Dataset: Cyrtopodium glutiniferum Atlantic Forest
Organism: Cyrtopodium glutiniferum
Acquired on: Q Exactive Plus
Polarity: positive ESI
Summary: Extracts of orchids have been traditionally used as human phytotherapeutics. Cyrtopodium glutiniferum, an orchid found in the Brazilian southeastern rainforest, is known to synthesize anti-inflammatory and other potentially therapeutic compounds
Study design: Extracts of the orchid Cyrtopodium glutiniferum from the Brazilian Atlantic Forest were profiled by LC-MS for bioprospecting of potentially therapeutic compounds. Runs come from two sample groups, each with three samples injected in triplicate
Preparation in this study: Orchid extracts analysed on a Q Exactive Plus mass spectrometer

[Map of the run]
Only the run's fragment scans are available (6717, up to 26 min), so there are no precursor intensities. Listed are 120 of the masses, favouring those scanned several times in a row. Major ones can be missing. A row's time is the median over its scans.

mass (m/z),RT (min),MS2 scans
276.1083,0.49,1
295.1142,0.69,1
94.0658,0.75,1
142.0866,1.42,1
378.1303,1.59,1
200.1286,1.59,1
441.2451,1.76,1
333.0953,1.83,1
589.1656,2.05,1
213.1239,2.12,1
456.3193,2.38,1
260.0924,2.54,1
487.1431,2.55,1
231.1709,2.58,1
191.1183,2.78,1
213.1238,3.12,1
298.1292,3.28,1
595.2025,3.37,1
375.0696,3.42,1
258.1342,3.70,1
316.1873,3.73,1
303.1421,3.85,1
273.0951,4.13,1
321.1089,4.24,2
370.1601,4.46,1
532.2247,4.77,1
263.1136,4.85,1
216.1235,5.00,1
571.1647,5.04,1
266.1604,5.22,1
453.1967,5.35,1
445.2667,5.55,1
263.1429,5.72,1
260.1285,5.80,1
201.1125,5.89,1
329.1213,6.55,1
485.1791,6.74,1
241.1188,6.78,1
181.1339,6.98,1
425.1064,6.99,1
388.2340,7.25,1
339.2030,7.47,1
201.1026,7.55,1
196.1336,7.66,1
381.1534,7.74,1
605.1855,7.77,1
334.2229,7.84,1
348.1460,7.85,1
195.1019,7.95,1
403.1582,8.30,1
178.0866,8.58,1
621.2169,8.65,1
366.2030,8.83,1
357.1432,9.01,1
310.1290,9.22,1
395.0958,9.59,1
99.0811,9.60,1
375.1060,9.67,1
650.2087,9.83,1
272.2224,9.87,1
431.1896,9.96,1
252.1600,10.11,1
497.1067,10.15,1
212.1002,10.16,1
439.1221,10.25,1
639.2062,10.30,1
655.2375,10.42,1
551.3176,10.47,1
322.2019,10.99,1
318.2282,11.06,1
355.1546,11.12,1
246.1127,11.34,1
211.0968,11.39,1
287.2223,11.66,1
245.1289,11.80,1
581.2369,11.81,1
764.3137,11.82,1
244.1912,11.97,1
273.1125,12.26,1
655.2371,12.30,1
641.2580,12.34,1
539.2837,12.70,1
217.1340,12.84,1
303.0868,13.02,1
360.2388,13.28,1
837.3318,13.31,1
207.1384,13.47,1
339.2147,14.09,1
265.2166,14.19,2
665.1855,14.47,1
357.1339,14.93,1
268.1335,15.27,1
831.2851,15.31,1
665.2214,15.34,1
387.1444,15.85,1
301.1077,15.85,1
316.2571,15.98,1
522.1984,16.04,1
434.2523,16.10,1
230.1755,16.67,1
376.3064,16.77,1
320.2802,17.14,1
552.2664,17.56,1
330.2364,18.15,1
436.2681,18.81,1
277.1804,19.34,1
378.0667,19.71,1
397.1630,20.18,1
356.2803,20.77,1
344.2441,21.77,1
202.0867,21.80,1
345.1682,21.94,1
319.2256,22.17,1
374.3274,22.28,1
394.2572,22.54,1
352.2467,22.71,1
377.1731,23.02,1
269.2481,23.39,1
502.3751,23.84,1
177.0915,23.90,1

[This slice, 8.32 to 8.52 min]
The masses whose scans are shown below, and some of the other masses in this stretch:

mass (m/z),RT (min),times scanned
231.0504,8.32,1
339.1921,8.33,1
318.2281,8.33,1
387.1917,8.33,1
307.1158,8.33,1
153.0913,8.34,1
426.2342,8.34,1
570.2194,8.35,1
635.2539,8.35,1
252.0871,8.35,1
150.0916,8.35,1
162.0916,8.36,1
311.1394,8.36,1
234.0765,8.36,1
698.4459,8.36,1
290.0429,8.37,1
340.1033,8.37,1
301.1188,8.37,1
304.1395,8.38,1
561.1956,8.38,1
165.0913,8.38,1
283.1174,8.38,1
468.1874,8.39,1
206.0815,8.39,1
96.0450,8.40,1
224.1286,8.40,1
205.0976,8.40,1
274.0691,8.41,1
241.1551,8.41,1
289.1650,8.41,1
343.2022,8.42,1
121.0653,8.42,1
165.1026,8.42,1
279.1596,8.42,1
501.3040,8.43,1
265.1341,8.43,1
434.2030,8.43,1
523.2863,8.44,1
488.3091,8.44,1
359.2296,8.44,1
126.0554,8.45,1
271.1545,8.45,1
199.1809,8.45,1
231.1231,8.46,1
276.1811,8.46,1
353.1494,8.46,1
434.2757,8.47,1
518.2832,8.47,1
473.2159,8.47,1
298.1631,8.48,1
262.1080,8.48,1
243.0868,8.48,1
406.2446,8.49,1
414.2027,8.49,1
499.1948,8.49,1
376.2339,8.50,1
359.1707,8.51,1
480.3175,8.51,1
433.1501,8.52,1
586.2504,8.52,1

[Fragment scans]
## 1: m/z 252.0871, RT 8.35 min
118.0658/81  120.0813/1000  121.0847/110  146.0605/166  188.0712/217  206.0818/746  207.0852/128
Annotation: [M+H]+ of C12H13NO5, probably n-carboxyacetyl-d-phenylalanine, O=C(O)CC(=O)NC(Cc1ccccc1)C(=O)O. (p = 0.74). Class: Carboxylic acids and derivatives.
Assigned peaks:
206.0818: C11H12NO3+
188.0712: C11H10NO2+
146.0605: C9H8NO+
120.0813: C8H10N+ phenylalanine immonium
118.0658: C8H8N+
Chance of each structure for C12H13NO5 [M+H]+:
n-carboxyacetyl-d-phenylalanine, O=C(O)CC(=O)NC(Cc1ccccc1)C(=O)O, p=74%
something else, p=26%

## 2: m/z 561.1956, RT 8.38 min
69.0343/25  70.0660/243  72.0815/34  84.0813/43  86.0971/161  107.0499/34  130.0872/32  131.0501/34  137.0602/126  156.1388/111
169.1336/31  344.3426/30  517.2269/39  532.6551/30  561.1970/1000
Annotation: Low-mass fragments fit 156.1388 C9H18NO+, 130.0872 C6H12NO2+, 107.0499 C7H7O+, 86.0971 C5H12N+, 84.0813 C5H10N+, 72.0815 C4H10N+, 70.0660 C4H8N+, 69.0343 C4H5O+. Possible markers: 86.0971 (leucine or isoleucine immonium), 84.0813 (lysine or pipecolate immonium), 70.0660 (proline immonium). No formula scored well. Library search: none.

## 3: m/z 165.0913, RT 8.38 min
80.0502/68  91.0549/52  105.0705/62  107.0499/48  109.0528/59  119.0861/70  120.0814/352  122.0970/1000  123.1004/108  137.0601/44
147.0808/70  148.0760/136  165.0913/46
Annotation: Low-mass fragments fit 147.0808 C10H11O+, 120.0814 C8H10N+, 119.0861 C9H11+, 105.0705 C8H9+, 91.0549 C7H7+. Possible markers: 120.0814 (phenylalanine immonium). No formula scored well. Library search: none.

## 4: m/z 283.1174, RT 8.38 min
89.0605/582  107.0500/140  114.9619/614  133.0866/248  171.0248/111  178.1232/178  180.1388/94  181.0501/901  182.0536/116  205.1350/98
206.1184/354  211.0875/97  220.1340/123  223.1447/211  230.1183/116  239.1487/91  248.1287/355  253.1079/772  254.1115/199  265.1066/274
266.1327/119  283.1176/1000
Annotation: Neutral losses: H2O to 265.1066, CH2O to 253.1079. Low-mass fragments fit 133.0866 C6H13O3+, 107.0500 C7H7O+, 89.0605 C4H9O2+. Possible markers: 133.0866 (polyethylene glycol unit), 89.0605 (polyethylene glycol unit). No formula scored well. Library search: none.

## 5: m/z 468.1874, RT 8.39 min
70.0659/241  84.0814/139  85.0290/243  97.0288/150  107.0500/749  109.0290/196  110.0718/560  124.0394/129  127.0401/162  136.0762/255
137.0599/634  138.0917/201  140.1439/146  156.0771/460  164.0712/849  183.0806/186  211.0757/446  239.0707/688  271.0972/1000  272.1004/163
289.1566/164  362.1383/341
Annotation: Tentative composition C22H30NO10+. (p = 0.59).
Assigned peaks:
362.1383: C19H22O7+•
271.0972: C16H15O4+
239.0707: C15H11O3+
211.0757: C14H11O2+
183.0806: C13H11O+
164.0712: C9H10NO2+
137.0599: C8H9O2+
127.0401: C6H7O3+
109.0290: C6H5O2+
107.0500: C7H7O+
97.0288: C5H5O2+
85.0290: C4H5O2+

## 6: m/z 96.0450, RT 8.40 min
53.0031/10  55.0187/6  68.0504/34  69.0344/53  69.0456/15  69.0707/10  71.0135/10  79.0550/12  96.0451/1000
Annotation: Neutral losses: HCN to 69.0344, CO to 68.0504. Low-mass fragments fit 69.0344 C4H5O+. No formula scored well. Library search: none.

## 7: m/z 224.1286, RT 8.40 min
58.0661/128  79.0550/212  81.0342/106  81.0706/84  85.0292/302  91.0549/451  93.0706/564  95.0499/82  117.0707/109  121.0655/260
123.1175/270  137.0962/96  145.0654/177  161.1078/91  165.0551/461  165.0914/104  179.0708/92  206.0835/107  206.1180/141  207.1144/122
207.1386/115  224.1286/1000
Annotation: The ion is C12H18NO3+. (p = 0.99).
Assigned peaks:
224.1286: C12H18NO3+ precursor
206.1180: C12H16NO2+
179.0708: C10H11O3+
165.0914: C10H13O2+
165.0551: C9H9O3+
145.0654: C10H9O+
137.0962: C9H13O+
123.1175: C9H15+
121.0655: C8H9O+
117.0707: C9H9+
95.0499: C6H7O+
93.0706: C7H9+
91.0549: C7H7+
85.0292: C4H5O2+
81.0706: C6H9+
81.0342: C5H5O+
79.0550: C6H7+
58.0661: C3H8N+

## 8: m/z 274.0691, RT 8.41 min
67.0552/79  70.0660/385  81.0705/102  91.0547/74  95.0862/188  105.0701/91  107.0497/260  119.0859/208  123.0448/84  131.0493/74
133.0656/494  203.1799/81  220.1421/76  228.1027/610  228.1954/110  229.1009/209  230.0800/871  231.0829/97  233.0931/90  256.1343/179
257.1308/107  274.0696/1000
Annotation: Appears at about the same time as scan 1, and the two masses fit one molecule, C12H13NO5, as [M+H]+ there and [M+Na]+ here. The ion is then C12H13NNaO5+.
Assigned peaks:
274.0696: C12H13NNaO5+ precursor
230.0800: C11H13NNaO3+
133.0656: C9H9O+
131.0493: C9H7O+
123.0448: C7H7O2+
119.0859: C9H11+
107.0497: C7H7O+
105.0701: C8H9+
95.0862: C7H11+
91.0547: C7H7+
81.0705: C6H9+
70.0660: C4H8N+
67.0552: C5H7+

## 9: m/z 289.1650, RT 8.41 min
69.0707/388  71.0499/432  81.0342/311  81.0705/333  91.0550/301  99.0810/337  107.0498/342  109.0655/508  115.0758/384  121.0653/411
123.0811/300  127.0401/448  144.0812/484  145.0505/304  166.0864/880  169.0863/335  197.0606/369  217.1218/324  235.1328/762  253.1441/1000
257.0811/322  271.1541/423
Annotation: Tentative composition C14H25O6+. (p = 0.88).
Assigned peaks:
253.1441: C14H21O4+
169.0863: C9H13O3+
145.0505: C6H9O4+
127.0401: C6H7O3+
123.0811: C8H11O+
121.0653: C8H9O+
115.0758: C6H11O2+
109.0655: C7H9O+
107.0498: C7H7O+
99.0810: C6H11O+
91.0550: C7H7+
81.0705: C6H9+
81.0342: C5H5O+
71.0499: C4H7O+
69.0707: C5H9+

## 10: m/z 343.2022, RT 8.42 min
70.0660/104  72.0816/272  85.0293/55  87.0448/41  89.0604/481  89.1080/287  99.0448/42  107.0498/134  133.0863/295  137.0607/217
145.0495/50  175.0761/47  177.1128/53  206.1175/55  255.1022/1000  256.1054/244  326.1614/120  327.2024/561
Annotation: Tentative composition C20H27N2O3+. (p = 0.72).
Assigned peaks:
255.1022: C16H15O3+
175.0761: C11H11O2+
137.0607: C8H9O2+
107.0498: C7H7O+
99.0448: C5H7O2+
89.1080: C4H13N2+
87.0448: C4H7O2+
85.0293: C4H5O2+
72.0816: C4H10N+
70.0660: C4H8N+

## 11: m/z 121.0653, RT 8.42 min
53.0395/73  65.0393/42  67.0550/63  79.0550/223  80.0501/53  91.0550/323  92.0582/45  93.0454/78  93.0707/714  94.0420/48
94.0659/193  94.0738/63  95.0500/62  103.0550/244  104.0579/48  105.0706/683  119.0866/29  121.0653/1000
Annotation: The ion is C8H9O+. (p = 1.00). Class: Benzene and substituted derivatives.
Assigned peaks:
121.0653: C8H9O+ precursor
103.0550: C8H7+
95.0500: C6H7O+
93.0707: C7H9+
91.0550: C7H7+
79.0550: C6H7+
67.0550: C5H7+
65.0393: C5H5+
53.0395: C4H5+

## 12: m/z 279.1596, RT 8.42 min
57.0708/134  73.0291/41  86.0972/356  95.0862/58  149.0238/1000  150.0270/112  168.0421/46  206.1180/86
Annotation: Low-mass fragments fit 149.0238 C8H5O3+, 95.0862 C7H11+, 86.0972 C5H12N+. Possible markers: 149.0238 (phthalate), 86.0972 (leucine or isoleucine immonium). No formula scored well. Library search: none.

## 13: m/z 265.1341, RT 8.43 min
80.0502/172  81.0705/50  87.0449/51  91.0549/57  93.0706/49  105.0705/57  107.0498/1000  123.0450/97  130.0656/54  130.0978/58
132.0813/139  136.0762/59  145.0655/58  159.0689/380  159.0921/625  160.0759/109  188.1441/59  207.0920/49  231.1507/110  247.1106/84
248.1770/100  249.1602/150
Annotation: Tentative composition C17H17N2O+. (p = 0.77).
Assigned peaks:
207.0920: C14H11N2+
160.0759: C10H10NO+
159.0921: C10H11N2+
159.0689: C10H9NO+•
145.0655: C10H9O+
136.0762: C8H10NO+
132.0813: C9H10N+
130.0656: C9H8N+
107.0498: C7H7O+
105.0705: C8H9+
93.0706: C7H9+
91.0549: C7H7+
81.0705: C6H9+
80.0502: C5H6N+

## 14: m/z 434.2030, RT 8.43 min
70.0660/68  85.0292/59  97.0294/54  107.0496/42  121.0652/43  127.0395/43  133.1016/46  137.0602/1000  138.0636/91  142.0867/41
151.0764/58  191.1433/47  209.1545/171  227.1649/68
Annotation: Ion C19H32NO10+, likely [M+NH4]+ of C19H28O10; structure open. (p = 0.84).
Assigned peaks:
227.1649: C13H23O3+
209.1545: C13H21O2+
191.1433: C13H19O+
151.0764: C9H11O2+
137.0602: C8H9O2+
133.1016: C10H13+
127.0395: C6H7O3+
121.0652: C8H9O+
107.0496: C7H7O+
97.0294: C5H5O2+
85.0292: C4H5O2+

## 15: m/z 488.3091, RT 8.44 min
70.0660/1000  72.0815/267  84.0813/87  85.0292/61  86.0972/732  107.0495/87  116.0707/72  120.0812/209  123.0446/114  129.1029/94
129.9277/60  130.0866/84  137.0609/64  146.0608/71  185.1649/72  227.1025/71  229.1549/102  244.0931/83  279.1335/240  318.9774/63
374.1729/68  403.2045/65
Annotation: Ion C22H42N5O7+, likely [M+H]+ of C22H41N5O7; structure open. (p = 0.88). Class: Polypeptides. This scan alone may not settle the call.
Assigned peaks:
146.0608: C9H8NO+
137.0609: C8H9O2+
130.0866: C6H12NO2+
129.1029: C6H13N2O+
123.0446: C7H7O2+
120.0812: C8H10N+
116.0707: C5H10NO2+
107.0495: C7H7O+
86.0972: C5H12N+
85.0292: C4H5O2+
84.0813: C5H10N+
72.0815: C4H10N+
70.0660: C4H8N+

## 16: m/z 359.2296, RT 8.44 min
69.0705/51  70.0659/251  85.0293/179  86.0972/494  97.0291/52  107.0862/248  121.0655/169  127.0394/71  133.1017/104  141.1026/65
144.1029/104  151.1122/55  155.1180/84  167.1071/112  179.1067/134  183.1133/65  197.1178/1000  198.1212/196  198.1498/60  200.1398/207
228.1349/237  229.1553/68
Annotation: Tentative composition C16H31N4O5+. This spectrum alone may not be enough to confirm it. (p = 0.53).
Assigned peaks:
229.1553: C11H21N2O3+
228.1349: C10H18N3O3+
200.1398: C9H18N3O2+
198.1498: C11H20NO2+
197.1178: C11H17O3+
183.1133: C9H15N2O2+
167.1071: C10H15O2+
155.1180: C8H15N2O+
151.1122: C10H15O+
144.1029: C7H14NO2+
141.1026: C7H13N2O+
133.1017: C10H13+
127.0394: C6H7O3+
121.0655: C8H9O+
107.0862: C8H11+
97.0291: C5H5O2+
86.0972: C5H12N+
85.0293: C4H5O2+
70.0659: C4H8N+
69.0705: C5H9+
Chance of each structure for C16H30N4O5 [M+H]+:
Ile-Gln-Val, CCC(C)C(N)C(=O)NC(CCC(N)=O)C(=O)NC(C(=O)O)C(C)C, p=9%
Leu-Gln-Val, CC(C)CC(N)C(=O)NC(CCC(N)=O)C(=O)NC(C(=O)O)C(C)C, p=5%
something else, p=86%

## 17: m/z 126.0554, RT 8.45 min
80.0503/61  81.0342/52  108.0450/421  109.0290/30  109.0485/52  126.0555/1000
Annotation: Ion C6H8NO2+, likely [M+H]+ of C6H7NO2; structure open. (p = 0.99).
Assigned peaks:
126.0555: C6H8NO2+ precursor
109.0290: C6H5O2+
108.0450: C6H6NO+
81.0342: C5H5O+
80.0503: C5H6N+
Chance of each structure for C6H7NO2 [M+H]+:
4-iminocyclohexa-1,5-diene-1,3-diol, N=C1C=CC(O)=CC1O, p=12%
4-Aminocatechol, Nc1ccc(O)c(O)c1, p=11%
2-aminobenzene-1,3-diol, Nc1c(O)cccc1O, p=7%
3-aminobenzene-1,2-diol, Nc1cccc(O)c1O, p=5%
aminohydroquinone, Nc1cc(O)ccc1O, p=4%
something else, p=61%

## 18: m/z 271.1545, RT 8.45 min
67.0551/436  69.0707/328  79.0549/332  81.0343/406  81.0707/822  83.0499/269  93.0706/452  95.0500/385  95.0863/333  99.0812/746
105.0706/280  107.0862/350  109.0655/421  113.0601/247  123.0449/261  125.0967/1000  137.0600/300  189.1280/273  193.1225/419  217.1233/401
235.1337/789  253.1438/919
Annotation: Ion C14H23O5+, likely [M+H]+ of C14H22O5; structure open. (p = 0.88).
Assigned peaks:
235.1337: C14H19O3+
217.1233: C14H17O2+
193.1225: C12H17O2+
189.1280: C13H17O+
137.0600: C8H9O2+
125.0967: C8H13O+
123.0449: C7H7O2+
113.0601: C6H9O2+
109.0655: C7H9O+
107.0862: C8H11+
105.0706: C8H9+
99.0812: C6H11O+
95.0863: C7H11+
95.0500: C6H7O+
93.0706: C7H9+
83.0499: C5H7O+
81.0707: C6H9+
81.0343: C5H5O+
79.0549: C6H7+
69.0707: C5H9+
67.0551: C5H7+

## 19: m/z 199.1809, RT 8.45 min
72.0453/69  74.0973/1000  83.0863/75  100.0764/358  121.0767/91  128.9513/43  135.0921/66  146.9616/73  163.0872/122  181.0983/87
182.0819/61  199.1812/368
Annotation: Ion C11H23N2O+, likely [M+H]+ of C11H22N2O; structure open. (p = 0.96). Class: Organic carbonic acids and derivatives.
Assigned peaks:
199.1812: C11H23N2O+ precursor
100.0764: C5H10NO+
83.0863: C6H11+
74.0973: C4H12N+
72.0453: C3H6NO+
Chance of each structure for C11H22N2O [M+H]+:
3-cyclohexyl-1,1-diethylurea, CCN(CC)C(=O)NC1CCCCC1, p=17%
3-(cyclopentylmethyl)-1,1-diethylurea, CCN(CC)C(=O)NCC1CCCC1, p=5%
something else, p=78%

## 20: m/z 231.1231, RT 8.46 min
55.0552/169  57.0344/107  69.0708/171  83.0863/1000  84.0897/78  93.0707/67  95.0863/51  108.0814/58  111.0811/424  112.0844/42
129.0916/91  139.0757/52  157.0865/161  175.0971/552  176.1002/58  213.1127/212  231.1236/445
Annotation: Ion C11H19O5+, likely [M+H]+ of C11H18O5; structure open. (p = 0.85).
Assigned peaks:
231.1236: C11H19O5+ precursor
213.1127: C11H17O4+
175.0971: C8H15O4+
157.0865: C8H13O3+
139.0757: C8H11O2+
129.0916: C7H13O2+
111.0811: C7H11O+
95.0863: C7H11+
93.0707: C7H9+
83.0863: C6H11+
69.0708: C5H9+
57.0344: C3H5O+
55.0552: C4H7+
Chance of each structure for C11H18O5 [M+H]+:
8-(oxiran-2-ylmethoxy)-8-oxooctanoic acid, O=C(O)CCCCCCC(=O)OCC1CO1, p=29%
something else, p=71%

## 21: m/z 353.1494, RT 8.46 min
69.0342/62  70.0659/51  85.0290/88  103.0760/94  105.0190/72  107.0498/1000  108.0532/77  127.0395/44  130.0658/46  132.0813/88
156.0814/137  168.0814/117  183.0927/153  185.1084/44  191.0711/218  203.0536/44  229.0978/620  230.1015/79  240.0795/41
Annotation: Low-mass fragments fit 156.0814 C11H10N+, 132.0813 C9H10N+, 107.0498 C7H7O+, 105.0190 C3H5O4+, 103.0760 C5H11O2+, 85.0290 C4H5O2+, 70.0659 C4H8N+, 69.0342 C4H5O+. Tentative formulas, best first: C12H25N4O6S+, score 0.30. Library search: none.

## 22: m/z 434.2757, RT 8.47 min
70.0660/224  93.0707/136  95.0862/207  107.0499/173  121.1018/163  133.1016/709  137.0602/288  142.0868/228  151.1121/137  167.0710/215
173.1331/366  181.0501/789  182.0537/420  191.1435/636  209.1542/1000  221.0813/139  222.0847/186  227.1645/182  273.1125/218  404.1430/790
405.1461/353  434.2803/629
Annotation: Low-mass fragments fit 173.1331 C13H17+, 142.0868 C7H12NO2+, 133.1016 C10H13+, 121.1018 C9H13+, 107.0499 C7H7O+, 95.0862 C7H11+, 93.0707 C7H9+. No formula scored well. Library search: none.

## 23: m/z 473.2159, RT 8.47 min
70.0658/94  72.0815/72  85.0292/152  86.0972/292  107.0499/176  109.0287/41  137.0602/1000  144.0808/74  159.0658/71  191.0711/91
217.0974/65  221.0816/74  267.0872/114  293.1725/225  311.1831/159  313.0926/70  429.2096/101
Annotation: Low-mass fragments fit 159.0658 C7H11O4+, 107.0499 C7H7O+, 86.0972 C5H12N+, 85.0292 C4H5O2+, 72.0815 C4H10N+, 70.0658 C4H8N+. Possible markers: 86.0972 (leucine or isoleucine immonium). No formula scored well. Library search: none.

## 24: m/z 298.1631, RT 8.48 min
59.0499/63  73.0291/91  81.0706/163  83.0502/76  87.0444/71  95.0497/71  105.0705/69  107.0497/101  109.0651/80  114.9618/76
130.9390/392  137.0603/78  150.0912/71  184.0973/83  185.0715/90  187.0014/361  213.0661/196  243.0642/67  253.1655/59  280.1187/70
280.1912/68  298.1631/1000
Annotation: The ion is C13H25NNaO5+. This ion alone may not settle the call.

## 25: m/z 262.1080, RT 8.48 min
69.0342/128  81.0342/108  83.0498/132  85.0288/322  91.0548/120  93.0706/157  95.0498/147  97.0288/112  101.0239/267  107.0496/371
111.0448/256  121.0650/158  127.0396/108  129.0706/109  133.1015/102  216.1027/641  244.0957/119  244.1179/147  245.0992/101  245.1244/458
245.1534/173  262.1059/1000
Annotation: Neutral losses: CH2O2 to 216.1027. Low-mass fragments fit 133.1015 C10H13+, 129.0706 C10H9+, 127.0396 C6H7O3+, 111.0448 C6H7O2+, 107.0496 C7H7O+, 101.0239 C4H5O3+, 97.0288 C5H5O2+, 95.0498 C6H7O+, 93.0706 C7H9+, 91.0548 C7H7+, 85.0288 C4H5O2+, 83.0498 C5H7O+, 81.0342 C5H5O+, 69.0342 C4H5O+. Possible markers: 91.0548 (benzyl or tropylium). No formula scored well. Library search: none.

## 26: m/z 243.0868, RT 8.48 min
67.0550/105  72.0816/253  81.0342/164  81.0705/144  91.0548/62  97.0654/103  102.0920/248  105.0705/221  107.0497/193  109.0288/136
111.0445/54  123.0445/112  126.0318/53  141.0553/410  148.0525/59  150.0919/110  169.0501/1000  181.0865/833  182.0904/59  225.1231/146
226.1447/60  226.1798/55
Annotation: Ion C11H15O6+, likely [M+H]+ of C11H14O6; structure open. (p = 0.85).
Assigned peaks:
181.0865: C10H13O3+
169.0501: C8H9O4+
141.0553: C7H9O3+
123.0445: C7H7O2+
111.0445: C6H7O2+
109.0288: C6H5O2+
107.0497: C7H7O+
105.0705: C8H9+
97.0654: C6H9O+
91.0548: C7H7+
81.0705: C6H9+
81.0342: C5H5O+
67.0550: C5H7+

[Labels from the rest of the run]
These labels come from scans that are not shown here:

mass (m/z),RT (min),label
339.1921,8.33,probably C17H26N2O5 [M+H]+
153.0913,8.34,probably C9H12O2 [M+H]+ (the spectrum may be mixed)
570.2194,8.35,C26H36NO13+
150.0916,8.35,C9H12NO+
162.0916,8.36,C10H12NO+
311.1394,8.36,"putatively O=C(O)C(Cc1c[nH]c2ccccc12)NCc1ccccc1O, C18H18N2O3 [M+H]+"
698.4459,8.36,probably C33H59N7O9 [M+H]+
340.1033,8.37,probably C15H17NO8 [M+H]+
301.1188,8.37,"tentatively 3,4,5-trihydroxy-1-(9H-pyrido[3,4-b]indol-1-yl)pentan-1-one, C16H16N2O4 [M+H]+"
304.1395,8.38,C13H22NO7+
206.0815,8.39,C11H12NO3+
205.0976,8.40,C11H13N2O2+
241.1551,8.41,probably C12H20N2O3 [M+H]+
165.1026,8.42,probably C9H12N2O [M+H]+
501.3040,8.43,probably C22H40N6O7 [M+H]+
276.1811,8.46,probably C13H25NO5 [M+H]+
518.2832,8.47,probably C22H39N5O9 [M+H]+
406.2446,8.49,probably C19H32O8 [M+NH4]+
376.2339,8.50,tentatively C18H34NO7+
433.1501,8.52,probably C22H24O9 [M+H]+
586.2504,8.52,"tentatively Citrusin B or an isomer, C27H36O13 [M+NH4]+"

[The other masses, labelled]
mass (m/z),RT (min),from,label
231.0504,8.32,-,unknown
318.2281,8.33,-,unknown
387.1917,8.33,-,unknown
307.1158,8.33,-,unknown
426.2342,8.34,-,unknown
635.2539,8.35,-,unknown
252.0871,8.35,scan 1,"likely n-carboxyacetyl-d-phenylalanine, C12H13NO5 [M+H]+"
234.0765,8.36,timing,probably [M+H-H2O]+ of the molecule that gives 252.0871 (likely n-carboxyacetyl-d-phenylalanine)
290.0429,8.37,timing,probably [M+K]+ of the molecule that gives 252.0871 (likely n-carboxyacetyl-d-phenylalanine)
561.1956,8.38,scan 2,unknown
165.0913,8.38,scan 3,unknown
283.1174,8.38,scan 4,unknown
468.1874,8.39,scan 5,tentatively C22H30NO10+
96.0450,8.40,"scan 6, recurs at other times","unknown (perhaps background, or a peak's tail)"
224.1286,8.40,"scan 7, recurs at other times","C12H18NO3+ (perhaps background, or a peak's tail)"
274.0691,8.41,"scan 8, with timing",probably [M+Na]+ of the molecule that gives 252.0871 (likely n-carboxyacetyl-d-phenylalanine)
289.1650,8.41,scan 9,tentatively C14H25O6+
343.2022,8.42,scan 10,tentatively C20H27N2O3+
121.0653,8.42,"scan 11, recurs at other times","C8H9O+ (perhaps background, or a peak's tail)"
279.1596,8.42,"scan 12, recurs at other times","unknown (perhaps background, or a peak's tail)"
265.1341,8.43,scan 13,tentatively C17H17N2O+
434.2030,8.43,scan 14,probably C19H28O10 [M+NH4]+
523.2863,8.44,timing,probably [M+Na]+ of the molecule that gives 501.3040 (C22H40N6O7)
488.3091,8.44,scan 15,probably C22H41N5O7 [M+H]+
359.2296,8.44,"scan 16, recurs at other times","tentatively C16H31N4O5+ (perhaps background, or a peak's tail)"
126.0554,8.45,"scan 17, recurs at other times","probably C6H7NO2 [M+H]+ (perhaps background, or a peak's tail)"
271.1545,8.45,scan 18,probably C14H22O5 [M+H]+
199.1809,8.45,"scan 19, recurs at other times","probably C11H22N2O [M+H]+ (perhaps background, or a peak's tail)"
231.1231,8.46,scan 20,probably C11H18O5 [M+H]+
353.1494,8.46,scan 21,unknown
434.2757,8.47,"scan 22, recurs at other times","unknown (perhaps background, or a peak's tail)"
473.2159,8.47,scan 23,unknown
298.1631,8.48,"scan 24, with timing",probably [M+Na]+ of the molecule that gives 276.1811 (C13H25NO5)
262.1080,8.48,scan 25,unknown
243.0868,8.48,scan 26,probably C11H14O6 [M+H]+
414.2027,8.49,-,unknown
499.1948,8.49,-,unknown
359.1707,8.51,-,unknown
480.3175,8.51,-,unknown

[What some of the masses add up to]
- At 8.35 min, 4 masses probably come from one molecule, likely n-carboxyacetyl-d-phenylalanine (C12H13NO5): 252.0871 [M+H]+, 274.0691 [M+Na]+, 290.0429 [M+K]+ and 234.0765 [M+H-H2O]+.
- At 8.43 min, 2 masses probably come from one molecule, C22H40N6O7: 501.3040 [M+H]+ and 523.2863 [M+Na]+.
- At 8.46 min, 2 masses probably come from one molecule, C13H25NO5: 276.1811 [M+H]+ and 298.1631 [M+Na]+.